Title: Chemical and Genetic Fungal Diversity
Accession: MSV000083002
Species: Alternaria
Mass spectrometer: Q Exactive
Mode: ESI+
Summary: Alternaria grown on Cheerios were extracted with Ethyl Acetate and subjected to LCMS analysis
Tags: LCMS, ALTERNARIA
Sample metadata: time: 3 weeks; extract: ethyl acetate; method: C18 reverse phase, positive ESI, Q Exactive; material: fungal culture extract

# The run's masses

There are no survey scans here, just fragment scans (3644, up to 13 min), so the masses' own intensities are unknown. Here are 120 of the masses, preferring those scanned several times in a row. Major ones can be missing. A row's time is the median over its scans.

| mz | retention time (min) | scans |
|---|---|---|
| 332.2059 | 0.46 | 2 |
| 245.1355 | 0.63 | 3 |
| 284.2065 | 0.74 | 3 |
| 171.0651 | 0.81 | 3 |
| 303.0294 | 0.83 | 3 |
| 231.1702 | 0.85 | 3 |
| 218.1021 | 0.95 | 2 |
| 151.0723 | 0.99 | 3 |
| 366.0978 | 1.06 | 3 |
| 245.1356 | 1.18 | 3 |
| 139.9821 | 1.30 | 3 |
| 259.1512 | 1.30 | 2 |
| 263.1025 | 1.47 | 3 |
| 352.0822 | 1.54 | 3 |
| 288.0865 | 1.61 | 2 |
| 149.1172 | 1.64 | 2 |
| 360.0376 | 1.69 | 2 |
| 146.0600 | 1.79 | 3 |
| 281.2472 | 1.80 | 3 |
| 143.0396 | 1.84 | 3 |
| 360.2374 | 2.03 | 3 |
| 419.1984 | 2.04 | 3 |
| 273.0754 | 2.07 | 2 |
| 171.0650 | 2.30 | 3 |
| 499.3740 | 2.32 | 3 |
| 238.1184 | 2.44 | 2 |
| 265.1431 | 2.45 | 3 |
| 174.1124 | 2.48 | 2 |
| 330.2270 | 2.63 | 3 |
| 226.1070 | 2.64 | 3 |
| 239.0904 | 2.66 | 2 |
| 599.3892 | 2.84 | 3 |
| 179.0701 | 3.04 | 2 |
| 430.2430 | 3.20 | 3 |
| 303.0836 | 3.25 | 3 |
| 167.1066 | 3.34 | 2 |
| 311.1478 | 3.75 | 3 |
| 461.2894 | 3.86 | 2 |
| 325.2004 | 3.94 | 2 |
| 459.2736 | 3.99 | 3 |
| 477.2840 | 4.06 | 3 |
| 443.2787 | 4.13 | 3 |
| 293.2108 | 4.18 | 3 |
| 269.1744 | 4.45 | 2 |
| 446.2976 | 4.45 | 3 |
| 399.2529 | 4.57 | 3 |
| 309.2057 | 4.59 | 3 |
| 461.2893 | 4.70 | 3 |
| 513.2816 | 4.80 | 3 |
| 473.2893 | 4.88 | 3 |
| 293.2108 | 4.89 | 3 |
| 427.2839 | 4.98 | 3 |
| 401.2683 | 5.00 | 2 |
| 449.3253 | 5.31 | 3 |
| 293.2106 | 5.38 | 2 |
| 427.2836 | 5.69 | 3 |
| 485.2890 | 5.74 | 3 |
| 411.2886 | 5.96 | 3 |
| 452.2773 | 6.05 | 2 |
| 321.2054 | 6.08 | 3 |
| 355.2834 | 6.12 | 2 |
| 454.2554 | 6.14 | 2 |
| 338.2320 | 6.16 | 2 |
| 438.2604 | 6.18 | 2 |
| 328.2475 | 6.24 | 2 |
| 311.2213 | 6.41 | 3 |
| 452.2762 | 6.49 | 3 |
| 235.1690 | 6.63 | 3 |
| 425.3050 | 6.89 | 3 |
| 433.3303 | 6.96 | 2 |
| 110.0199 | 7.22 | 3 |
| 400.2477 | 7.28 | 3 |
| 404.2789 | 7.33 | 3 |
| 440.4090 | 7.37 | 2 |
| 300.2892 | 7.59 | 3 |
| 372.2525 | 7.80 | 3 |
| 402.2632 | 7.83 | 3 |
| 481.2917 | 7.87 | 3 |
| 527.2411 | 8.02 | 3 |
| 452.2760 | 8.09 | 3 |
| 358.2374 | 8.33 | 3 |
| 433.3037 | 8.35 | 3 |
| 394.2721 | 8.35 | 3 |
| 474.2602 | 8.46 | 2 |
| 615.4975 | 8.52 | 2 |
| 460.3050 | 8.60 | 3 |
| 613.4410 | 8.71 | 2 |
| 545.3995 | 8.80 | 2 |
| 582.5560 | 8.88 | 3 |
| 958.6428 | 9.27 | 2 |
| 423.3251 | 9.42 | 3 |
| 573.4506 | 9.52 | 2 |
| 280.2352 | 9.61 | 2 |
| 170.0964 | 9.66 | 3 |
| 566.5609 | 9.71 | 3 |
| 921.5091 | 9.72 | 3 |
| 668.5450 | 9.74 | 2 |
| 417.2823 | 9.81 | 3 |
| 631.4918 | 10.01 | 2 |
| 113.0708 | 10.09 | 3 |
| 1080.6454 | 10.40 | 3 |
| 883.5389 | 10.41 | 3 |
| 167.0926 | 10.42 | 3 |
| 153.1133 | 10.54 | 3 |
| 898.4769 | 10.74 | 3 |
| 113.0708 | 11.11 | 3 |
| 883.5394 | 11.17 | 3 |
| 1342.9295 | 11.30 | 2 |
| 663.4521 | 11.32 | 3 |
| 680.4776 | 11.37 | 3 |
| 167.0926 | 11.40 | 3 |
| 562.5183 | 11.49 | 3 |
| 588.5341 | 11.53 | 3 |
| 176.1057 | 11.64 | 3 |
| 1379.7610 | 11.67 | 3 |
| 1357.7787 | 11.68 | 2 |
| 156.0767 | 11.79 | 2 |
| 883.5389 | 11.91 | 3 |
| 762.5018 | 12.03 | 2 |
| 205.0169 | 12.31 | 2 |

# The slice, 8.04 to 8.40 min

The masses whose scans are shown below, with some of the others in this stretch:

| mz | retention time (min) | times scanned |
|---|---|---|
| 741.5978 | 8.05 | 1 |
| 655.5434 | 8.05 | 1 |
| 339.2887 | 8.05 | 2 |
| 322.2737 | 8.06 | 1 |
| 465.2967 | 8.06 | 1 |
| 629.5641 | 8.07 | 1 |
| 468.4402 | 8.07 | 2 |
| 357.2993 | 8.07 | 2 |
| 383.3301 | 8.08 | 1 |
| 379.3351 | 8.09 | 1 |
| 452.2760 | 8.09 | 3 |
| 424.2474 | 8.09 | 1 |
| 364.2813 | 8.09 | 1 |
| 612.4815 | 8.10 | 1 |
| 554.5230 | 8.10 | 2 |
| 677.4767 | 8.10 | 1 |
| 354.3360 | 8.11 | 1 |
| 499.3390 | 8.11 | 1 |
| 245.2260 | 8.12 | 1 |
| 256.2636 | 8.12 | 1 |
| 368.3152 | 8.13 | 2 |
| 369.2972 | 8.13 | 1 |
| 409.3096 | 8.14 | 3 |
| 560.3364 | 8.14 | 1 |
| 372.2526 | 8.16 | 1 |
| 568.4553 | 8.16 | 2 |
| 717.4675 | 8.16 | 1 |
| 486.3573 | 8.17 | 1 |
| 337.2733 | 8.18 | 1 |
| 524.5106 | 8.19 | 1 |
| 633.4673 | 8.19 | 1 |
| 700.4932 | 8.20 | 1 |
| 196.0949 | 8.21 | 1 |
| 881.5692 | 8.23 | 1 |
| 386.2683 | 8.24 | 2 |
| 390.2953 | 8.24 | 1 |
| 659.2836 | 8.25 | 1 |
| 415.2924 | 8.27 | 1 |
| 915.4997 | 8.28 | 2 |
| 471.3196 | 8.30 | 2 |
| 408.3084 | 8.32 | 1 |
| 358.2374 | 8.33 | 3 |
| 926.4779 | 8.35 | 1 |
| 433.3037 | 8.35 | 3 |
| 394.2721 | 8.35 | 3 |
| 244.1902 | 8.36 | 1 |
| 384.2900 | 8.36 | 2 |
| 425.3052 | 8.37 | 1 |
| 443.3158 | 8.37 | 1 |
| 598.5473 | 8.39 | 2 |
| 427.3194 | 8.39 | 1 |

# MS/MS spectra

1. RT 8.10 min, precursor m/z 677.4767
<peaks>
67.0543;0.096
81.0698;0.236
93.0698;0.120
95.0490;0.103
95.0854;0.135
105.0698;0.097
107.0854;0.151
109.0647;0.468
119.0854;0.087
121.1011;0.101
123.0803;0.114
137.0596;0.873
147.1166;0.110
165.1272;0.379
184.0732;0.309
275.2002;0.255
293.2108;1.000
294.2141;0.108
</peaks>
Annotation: Ranked ion formulas (unconfirmed): C43H65O6+, score 0.85. Top candidate: [M+H]+ of C43H64O6. Assuming C43H65O6+: peaks explained: 293.2108 C18H29O3+, 275.2002 C18H27O2+, 165.1272 C11H17O+, 147.1166 C11H15+, 137.0596 C8H9O2+, 123.0803 C8H11O+, 119.0854 C9H11+, 109.0647 C7H9O+, 107.0854 C8H11+, 105.0698 C8H9+, 95.0854 C7H11+, 95.0490 C6H7O+, 93.0698 C7H9+, 81.0698 C6H9+, 67.0543 C5H7+. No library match.

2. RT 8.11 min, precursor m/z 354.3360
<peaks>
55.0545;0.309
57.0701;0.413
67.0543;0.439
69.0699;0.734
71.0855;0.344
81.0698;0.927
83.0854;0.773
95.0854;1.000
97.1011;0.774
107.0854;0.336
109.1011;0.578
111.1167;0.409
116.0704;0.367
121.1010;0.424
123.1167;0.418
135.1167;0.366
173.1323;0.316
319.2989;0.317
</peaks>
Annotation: Ion formula C22H44NO2+; adduct and structure open. Confidence 1.00.
Peak formulas, by exact mass: 319.2989 C22H39O+ (H2O + NH3 lost) | 173.1323 C13H17+ | 135.1167 C10H15+ | 123.1167 C9H15+ | 116.0704 C5H10NO2+ | 111.1167 C8H15+ | 109.1011 C8H13+ | 107.0854 C8H11+ | 97.1011 C7H13+ | 95.0854 C7H11+ | 83.0854 C6H11+ | 81.0698 C6H9+ | 71.0855 C5H11+ | 69.0699 C5H9+ | 67.0543 C5H7+ | 57.0701 C4H9+ | 55.0545 C4H7+

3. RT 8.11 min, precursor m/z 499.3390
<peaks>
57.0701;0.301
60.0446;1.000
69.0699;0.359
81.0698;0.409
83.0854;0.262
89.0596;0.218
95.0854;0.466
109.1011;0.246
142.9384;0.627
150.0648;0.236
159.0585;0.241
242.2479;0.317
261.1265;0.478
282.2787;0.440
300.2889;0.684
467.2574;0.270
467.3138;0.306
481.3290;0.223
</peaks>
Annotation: Ion formula C29H48NaO5+; adduct and structure open. Another ion of the same compound would help confirm this.

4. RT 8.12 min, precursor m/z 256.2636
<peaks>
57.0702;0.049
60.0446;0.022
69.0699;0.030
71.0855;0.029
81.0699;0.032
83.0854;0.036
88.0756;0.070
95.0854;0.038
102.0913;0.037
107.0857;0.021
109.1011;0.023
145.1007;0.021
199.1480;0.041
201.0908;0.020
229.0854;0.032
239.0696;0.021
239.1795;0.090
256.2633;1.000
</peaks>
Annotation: Ion formula probably C16H34NO+. Confidence 0.86.
Candidates for C16H33NO [M+H]+, with the chance of each: Palmitamide, CCCCCCCCCCCCCCCC(N)=O, p=0.26 | none of these, p=0.74
Peak formulas, by exact mass: 256.2633 precursor | 109.1011 C8H13+ | 107.0857 C8H11+ | 102.0913 C5H12NO+ | 95.0854 C7H11+ | 88.0756 C4H10NO+ | 83.0854 C6H11+ | 81.0699 C6H9+ | 71.0855 C5H11+ | 69.0699 C5H9+ | 60.0446 C2H6NO+ | 57.0702 C4H9+

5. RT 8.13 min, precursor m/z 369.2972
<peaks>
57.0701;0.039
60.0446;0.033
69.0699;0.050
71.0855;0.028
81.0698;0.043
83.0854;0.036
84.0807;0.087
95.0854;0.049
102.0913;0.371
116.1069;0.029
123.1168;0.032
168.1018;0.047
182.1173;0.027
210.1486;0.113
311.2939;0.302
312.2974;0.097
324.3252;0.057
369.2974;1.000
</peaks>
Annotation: Low-mass fragments fit 123.1168 C9H15+, 116.1069 C6H14NO+, 102.0913 C5H12NO+, 95.0854 C7H11+, 84.0807 C5H10N+, 83.0854 C6H11+, 81.0698 C6H9+, 71.0855 C5H11+, 69.0699 C5H9+, 60.0446 C2H6NO+, 57.0701 C4H9+. Often a marker: 84.0807 (lysine or pipecolate immonium); isomers are possible. No formula scored well. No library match.

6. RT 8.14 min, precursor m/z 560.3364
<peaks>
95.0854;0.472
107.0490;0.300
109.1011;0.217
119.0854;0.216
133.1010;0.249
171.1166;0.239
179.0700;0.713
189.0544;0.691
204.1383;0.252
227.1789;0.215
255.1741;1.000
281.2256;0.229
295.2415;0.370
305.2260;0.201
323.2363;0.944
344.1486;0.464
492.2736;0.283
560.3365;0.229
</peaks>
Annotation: Ion formula probably C35H46NO5+. This scan alone may not settle the call. Confidence 0.76.
Peak formulas, by exact mass: 560.3365 precursor | 492.2736 C30H38NO5+ (C5H8 lost) | 344.1486 C19H22NO5+ | 323.2363 C23H31O+ | 305.2260 C23H29+ | 295.2415 C22H31+ | 281.2256 C21H29+ | 255.1741 C18H23O+ | 227.1789 C17H23+ | 204.1383 C13H18NO+ | 189.0544 C11H9O3+ | 179.0700 C10H11O3+ | 171.1166 C13H15+ | 133.1010 C10H13+ | 119.0854 C9H11+ | 109.1011 C8H13+ | 107.0490 C7H7O+ | 95.0854 C7H11+

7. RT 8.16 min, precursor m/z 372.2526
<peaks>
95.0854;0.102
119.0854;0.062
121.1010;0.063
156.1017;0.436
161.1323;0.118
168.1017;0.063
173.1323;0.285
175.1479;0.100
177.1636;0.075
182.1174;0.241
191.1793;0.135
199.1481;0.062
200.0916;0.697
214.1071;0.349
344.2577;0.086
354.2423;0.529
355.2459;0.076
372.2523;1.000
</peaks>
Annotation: Ion C23H34NO3+, likely [M+H]+ of C23H33NO3; structure open. This scan alone may not settle the call. Confidence 0.86.
Peak formulas, by exact mass: 372.2523 precursor | 354.2423 C23H32NO2+ (H2O lost) | 344.2577 C22H34NO2+ (CO lost) | 199.1481 C15H19+ | 191.1793 C14H23+ | 182.1174 C10H16NO2+ | 177.1636 C13H21+ | 175.1479 C13H19+ | 173.1323 C13H17+ | 168.1017 C9H14NO2+ | 161.1323 C12H17+ | 156.1017 C8H14NO2+ | 119.0854 C9H11+ | 95.0854 C7H11+

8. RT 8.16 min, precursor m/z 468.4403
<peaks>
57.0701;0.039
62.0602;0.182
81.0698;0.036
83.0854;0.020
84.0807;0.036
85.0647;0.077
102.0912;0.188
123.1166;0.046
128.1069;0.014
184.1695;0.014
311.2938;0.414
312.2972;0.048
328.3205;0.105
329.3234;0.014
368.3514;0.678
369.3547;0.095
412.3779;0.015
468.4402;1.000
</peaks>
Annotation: [M+H]+ of C29H57NO3; probably CCCCCCCCCCCCCCCCCC(=O)OCCN1C(C)(C)CC(O)CC1(C)C or a near isomer. Confidence 0.71. Class: Fatty Acyls.
Peak formulas, by exact mass: 468.4402 precursor | 368.3514 C23H46NO2+ | 328.3205 C20H42NO2+ | 311.2938 C20H39O2+ | 123.1166 C9H15+ | 102.0912 C5H12NO+ | 85.0647 C5H9O+ | 84.0807 C5H10N+ | 81.0698 C6H9+ | 62.0602 C2H8NO+ | 57.0701 C4H9+

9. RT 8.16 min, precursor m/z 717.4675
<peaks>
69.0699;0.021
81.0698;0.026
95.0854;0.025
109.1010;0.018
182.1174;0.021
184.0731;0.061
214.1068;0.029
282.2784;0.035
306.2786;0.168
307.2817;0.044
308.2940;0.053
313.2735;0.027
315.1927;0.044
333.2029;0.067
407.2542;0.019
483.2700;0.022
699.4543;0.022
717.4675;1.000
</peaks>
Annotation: Low-mass fragments fit 109.1010 C8H13+, 95.0854 C7H11+, 81.0698 C6H9+, 69.0699 C5H9+. No formula scored well. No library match.

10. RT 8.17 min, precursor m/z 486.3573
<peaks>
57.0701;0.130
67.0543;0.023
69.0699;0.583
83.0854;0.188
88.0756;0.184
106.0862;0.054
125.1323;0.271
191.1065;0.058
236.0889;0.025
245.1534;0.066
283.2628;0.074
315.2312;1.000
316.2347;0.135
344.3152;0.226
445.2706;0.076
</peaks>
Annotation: Ion formula probably C30H48NO4+. Confidence 0.81.
Peak formulas, by exact mass: 344.3152 C20H42NO3+ | 315.2312 C21H31O2+ | 283.2628 C18H35O2+ | 245.1534 C16H21O2+ | 191.1065 C12H15O2+ | 125.1323 C9H17+ | 83.0854 C6H11+ | 69.0699 C5H9+ | 57.0701 C4H9+

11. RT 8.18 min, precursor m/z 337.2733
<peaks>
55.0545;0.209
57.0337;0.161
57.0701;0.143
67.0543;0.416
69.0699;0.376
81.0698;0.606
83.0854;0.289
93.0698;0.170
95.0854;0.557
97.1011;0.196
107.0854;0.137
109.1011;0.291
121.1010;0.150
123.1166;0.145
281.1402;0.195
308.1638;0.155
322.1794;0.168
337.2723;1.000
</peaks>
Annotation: Tentatively the lipid MG 18:2 (C21H38O4, [M+H-H2O]+). Confidence 0.68.
Peak formulas, by exact mass: 337.2723 precursor | 123.1166 C9H15+ | 109.1011 C8H13+ | 107.0854 C8H11+ | 97.1011 C7H13+ | 95.0854 C7H11+ | 93.0698 C7H9+ | 83.0854 C6H11+ | 81.0698 C6H9+ | 69.0699 C5H9+ | 67.0543 C5H7+ | 57.0701 C4H9+ | 57.0337 C3H5O+ | 55.0545 C4H7+

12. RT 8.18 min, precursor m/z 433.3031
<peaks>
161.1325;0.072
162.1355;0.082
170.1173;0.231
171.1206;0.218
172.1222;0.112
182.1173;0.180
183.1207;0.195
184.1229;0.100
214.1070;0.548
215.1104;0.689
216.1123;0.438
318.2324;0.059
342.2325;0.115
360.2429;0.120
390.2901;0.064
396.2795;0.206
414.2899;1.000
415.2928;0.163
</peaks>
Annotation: Low-mass fragments fit 170.1173 C9H16NO2+, 161.1325 C12H17+. No formula scored well. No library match.

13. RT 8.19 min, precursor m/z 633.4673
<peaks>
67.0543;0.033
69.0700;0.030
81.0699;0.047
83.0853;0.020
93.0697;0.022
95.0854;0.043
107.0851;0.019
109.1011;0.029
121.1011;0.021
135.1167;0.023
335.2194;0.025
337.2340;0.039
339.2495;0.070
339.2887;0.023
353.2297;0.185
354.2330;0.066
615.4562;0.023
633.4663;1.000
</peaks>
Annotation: Neutral losses: H2O to 615.4562. Low-mass fragments fit 135.1167 C10H15+, 109.1011 C8H13+, 107.0851 C8H11+, 95.0854 C7H11+, 93.0697 C7H9+, 83.0853 C6H11+, 81.0699 C6H9+, 69.0700 C5H9+, 67.0543 C5H7+. No formula scored well. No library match.

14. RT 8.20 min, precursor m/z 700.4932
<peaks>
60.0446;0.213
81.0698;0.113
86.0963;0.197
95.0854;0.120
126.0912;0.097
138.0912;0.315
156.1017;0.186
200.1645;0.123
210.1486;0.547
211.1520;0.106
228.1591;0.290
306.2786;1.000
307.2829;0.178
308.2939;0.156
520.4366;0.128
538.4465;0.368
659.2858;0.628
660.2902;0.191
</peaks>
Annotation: Tentatively Enniatin A, CCC(C)C1C(=O)OC(C(C)C)C(=O)N(C)C(C(C)CC)C(=O)OC(C(C)C)C(=O)N(C)C(C(C)CC)C(=O)OC(C(C)C)C(=O)N1C or a related isomer (C36H63N3O9, [M+NH4]+). The selected precursor is its M+1 isotope peak. Confidence 0.61.

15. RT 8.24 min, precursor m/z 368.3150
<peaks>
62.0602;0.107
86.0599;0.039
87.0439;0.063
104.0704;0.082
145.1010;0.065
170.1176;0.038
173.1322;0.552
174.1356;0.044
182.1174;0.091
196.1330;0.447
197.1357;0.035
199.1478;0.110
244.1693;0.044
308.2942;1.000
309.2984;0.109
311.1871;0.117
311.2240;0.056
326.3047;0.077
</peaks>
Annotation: Ion C22H42NO3+, likely [M+H]+ of C22H41NO3; structure open. Confidence 0.79.
Candidates for C22H41NO3 [M+H]+, with the chance of each: 2-[[(Z)-octadec-9-enoyl]amino]ethyl acetate, CCCCCCCCC=CCCCCCCCC(=O)NCCOC(C)=O, p=0.43 | none of these, p=0.57
Peak formulas, by exact mass: 326.3047 C20H40NO2+ (C2H2O lost) | 308.2942 C20H38NO+ (C2H4O2 lost) | 199.1478 C15H19+ | 196.1330 C11H18NO2+ | 182.1174 C10H16NO2+ | 173.1322 C13H17+ | 145.1010 C11H13+ | 104.0704 C4H10NO2+ | 87.0439 C4H7O2+ | 62.0602 C2H8NO+

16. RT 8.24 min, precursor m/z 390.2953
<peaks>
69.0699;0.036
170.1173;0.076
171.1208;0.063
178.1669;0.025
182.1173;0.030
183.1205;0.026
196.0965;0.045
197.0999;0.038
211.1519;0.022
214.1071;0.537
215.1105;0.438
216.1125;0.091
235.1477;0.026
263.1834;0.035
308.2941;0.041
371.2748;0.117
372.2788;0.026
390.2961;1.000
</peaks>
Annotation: Low-mass fragments fit 170.1173 C9H16NO2+, 69.0699 C5H9+. No formula scored well. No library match.

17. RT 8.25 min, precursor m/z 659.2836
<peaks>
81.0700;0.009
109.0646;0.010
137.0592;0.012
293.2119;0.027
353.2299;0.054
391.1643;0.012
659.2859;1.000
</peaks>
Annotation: Ion formula probably C33H50NaO8P2+. Another ion of the same compound would help confirm this. Confidence 0.60.
Peak formulas, by exact mass: 659.2859 precursor | 353.2299 C18H34NaO5+ | 137.0592 C8H9O2+ | 109.0646 C7H9O+ | 81.0700 C6H9+

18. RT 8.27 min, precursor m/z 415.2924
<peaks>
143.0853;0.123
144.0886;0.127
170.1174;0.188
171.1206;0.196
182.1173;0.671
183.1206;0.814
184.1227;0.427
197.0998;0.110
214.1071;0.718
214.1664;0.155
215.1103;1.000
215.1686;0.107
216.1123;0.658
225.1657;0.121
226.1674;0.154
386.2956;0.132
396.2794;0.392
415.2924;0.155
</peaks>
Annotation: Low-mass fragments fit 170.1174 C9H16NO2+, 143.0853 C11H11+. No formula scored well. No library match.

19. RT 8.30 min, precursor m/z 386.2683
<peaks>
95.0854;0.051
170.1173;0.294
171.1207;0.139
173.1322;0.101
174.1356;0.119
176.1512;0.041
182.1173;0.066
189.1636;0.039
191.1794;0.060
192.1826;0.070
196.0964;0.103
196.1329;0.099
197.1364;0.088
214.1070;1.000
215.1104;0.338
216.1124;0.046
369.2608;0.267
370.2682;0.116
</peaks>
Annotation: Ion formula C24H36NO3+; adduct and structure open. This scan alone may not settle the call. Some main peaks are unassigned, so the spectrum may be mixed.

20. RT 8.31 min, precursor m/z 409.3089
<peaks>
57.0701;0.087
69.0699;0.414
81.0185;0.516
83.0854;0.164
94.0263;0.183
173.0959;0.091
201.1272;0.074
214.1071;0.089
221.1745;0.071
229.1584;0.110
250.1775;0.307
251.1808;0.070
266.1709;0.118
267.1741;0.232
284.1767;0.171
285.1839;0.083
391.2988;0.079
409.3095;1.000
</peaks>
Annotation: Ion formula C28H41O2+; adduct and structure open. This scan alone may not settle the call. Confidence 0.91.
Peak formulas, by exact mass: 409.3095 precursor | 391.2988 C28H39O+ (H2O lost) | 285.1839 C19H25O2+ | 284.1767 C19H24O2+• | 267.1741 C19H23O+ | 229.1584 C16H21O+ | 201.1272 C14H17O+ | 173.0959 C12H13O+ | 83.0854 C6H11+ | 69.0699 C5H9+ | 57.0701 C4H9+

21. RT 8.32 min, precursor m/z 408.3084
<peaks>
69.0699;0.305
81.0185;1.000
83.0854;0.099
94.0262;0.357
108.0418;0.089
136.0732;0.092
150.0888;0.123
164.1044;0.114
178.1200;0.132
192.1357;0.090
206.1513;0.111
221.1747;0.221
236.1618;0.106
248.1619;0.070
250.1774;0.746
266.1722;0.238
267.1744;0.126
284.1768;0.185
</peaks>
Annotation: Low-mass fragments fit 83.0854 C6H11+, 69.0699 C5H9+. No formula scored well. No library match.

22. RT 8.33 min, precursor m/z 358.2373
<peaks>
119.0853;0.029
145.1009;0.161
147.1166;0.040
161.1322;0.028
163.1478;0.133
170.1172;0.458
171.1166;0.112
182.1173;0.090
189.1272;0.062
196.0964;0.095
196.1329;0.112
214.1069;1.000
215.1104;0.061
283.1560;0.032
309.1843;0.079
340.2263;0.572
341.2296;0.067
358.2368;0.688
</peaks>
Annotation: Neutral losses: H2O to 340.2263. Low-mass fragments fit 171.1166 C13H15+, 170.1172 C9H16NO2+, 163.1478 C12H19+, 145.1009 C11H13+. No formula scored well. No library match.

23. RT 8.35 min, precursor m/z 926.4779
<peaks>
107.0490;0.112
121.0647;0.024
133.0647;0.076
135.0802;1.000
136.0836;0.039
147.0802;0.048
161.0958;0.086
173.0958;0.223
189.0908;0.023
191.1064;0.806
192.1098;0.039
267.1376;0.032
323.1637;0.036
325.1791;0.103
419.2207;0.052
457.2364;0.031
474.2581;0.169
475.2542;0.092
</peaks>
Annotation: Tentatively CC(C)(c1ccc(OCC(O)COc2ccc(C(C)(C)c3ccc(OCC4CO4)cc3)cc2)cc1)c1ccc(OCC(O)COc2ccc(C(C)(C)c3ccc(OCC4CO4)cc3)cc2)cc1 (C57H64O10, [M+NH4]+). Confidence 0.65. Class: Benzene and substituted derivatives.
Candidates for C57H64O10 [M+NH4]+, with the chance of each: CC(C)(c1ccc(OCC(O)COc2ccc(C(C)(C)c3ccc(OCC4CO4)cc3)cc2)cc1)c1ccc(OCC(O)COc2ccc(C(C)(C)c3ccc(OCC4CO4)cc3)cc2)cc1, p=0.65 | none of these, p=0.35
Peak formulas, by exact mass: 475.2542 C23H39O10+ | 419.2207 C27H31O4+ | 325.1791 C21H25O3+ | 191.1064 C12H15O2+ | 173.0958 C12H13O+ | 161.0958 C11H13O+ | 147.0802 C10H11O+ | 135.0802 C9H11O+ | 133.0647 C9H9O+ | 107.0490 C7H7O+

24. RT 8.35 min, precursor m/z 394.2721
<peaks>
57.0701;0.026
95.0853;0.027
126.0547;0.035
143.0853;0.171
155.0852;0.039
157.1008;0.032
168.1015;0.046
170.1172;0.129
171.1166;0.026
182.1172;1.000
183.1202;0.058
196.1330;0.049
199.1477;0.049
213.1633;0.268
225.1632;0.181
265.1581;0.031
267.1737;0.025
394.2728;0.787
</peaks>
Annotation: Ion formula probably C26H36NO2+. Confidence 0.64.
Peak formulas, by exact mass: 394.2728 precursor | 225.1632 C17H21+ | 213.1633 C16H21+ | 199.1477 C15H19+ | 196.1330 C11H18NO2+ | 182.1172 C10H16NO2+ | 170.1172 C9H16NO2+ | 168.1015 C9H14NO2+ | 143.0853 C11H11+

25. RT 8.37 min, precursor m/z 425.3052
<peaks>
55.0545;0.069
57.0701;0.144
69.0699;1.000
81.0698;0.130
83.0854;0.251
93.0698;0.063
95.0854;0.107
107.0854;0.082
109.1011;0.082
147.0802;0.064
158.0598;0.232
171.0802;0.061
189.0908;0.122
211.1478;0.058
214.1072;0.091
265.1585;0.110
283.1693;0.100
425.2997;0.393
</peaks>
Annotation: Ion formula C28H41O3+; adduct and structure open. This scan alone may not settle the call. Confidence 0.97.
Peak formulas, by exact mass: 425.2997 precursor | 283.1693 C19H23O2+ | 265.1585 C19H21O+ | 211.1478 C16H19+ | 189.0908 C12H13O2+ | 171.0802 C12H11O+ | 147.0802 C10H11O+ | 109.1011 C8H13+ | 107.0854 C8H11+ | 95.0854 C7H11+ | 93.0698 C7H9+ | 83.0854 C6H11+ | 81.0698 C6H9+ | 69.0699 C5H9+ | 57.0701 C4H9+ | 55.0545 C4H7+

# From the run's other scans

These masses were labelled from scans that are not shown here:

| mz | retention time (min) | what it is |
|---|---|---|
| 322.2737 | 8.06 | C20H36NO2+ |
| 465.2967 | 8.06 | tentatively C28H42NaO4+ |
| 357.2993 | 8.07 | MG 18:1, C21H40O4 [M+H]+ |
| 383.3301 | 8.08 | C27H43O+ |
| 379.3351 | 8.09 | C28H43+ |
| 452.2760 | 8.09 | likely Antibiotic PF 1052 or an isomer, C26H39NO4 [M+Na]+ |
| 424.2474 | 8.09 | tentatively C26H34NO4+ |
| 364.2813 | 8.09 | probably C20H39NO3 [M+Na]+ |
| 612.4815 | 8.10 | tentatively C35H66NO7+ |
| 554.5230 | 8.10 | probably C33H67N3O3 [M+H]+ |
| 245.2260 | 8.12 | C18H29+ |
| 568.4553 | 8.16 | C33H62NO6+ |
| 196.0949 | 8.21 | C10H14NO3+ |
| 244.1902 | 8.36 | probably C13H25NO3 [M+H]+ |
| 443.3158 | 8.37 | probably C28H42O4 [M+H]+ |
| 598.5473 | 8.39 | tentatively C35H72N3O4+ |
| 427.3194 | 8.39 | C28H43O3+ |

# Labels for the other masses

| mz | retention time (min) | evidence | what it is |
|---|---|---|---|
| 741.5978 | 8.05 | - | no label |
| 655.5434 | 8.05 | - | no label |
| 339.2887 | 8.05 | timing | probably [M+H-H2O]+ of the molecule that gives 357.2993 (MG 18:1) |
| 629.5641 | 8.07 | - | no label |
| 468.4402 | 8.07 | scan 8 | likely CCCCCCCCCCCCCCCCCC(=O)OCCN1C(C)(C)CC(O)CC1(C)C or an isomer, C29H57NO3 [M+H]+, usually a lab contaminant |
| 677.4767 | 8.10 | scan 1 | no label |
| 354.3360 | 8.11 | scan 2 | C22H44NO2+ |
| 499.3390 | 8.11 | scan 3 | probably C29H48NaO5+ |
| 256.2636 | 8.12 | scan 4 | tentatively C16H34NO+ |
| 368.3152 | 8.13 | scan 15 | probably C22H41NO3 [M+H]+ |
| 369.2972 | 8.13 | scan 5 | no label |
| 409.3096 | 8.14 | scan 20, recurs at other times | probably C28H41O2+ (perhaps background, or a peak's tail) |
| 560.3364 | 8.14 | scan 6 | tentatively C35H46NO5+ |
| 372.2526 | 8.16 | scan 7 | probably C23H33NO3 [M+H]+ |
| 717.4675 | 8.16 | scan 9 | no label |
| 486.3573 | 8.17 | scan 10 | tentatively C30H48NO4+ |
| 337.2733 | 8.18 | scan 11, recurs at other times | tentatively MG 18:2, C21H38O4 [M+H-H2O]+ (perhaps background, or a peak's tail) |
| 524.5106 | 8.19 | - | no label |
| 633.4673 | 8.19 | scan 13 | no label |
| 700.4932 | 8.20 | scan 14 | perhaps an isotope peak of C36H67N4O9+ |
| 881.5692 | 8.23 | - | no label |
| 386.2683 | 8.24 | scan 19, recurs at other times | probably C24H36NO3+ (the spectrum may be mixed) (perhaps background, or a peak's tail) |
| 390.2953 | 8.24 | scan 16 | no label |
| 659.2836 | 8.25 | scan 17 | tentatively C33H50NaO8P2+ |
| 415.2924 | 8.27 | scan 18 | no label |
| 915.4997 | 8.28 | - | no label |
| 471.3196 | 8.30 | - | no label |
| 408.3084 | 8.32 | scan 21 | no label |
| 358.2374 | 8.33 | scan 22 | no label |
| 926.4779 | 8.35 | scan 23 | tentatively CC(C)(c1ccc(OCC(O)COc2ccc(C(C)(C)c3ccc(OCC4CO4)cc3)cc2)cc1)c1ccc(OCC(O)COc2ccc(C(C)(C)c3ccc(OCC4CO4)cc3)cc2)cc1, C57H64O10 [M+NH4]+, usually a lab contaminant |
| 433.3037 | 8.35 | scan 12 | no label |
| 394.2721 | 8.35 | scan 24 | tentatively C26H36NO2+ |
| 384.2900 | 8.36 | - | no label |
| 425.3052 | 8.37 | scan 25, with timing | probably [M+H-H2O]+ of the molecule that gives 443.3158 (C28H42O4) |

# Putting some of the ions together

- At 8.07 min, 2 masses probably come from one molecule, MG 18:1 (C21H40O4): 357.2993 [M+H]+ and 339.2887 [M+H-H2O]+.
- At 8.37 min, 2 masses probably come from one molecule, C28H42O4: 443.3158 [M+H]+ and 425.3052 [M+H-H2O]+.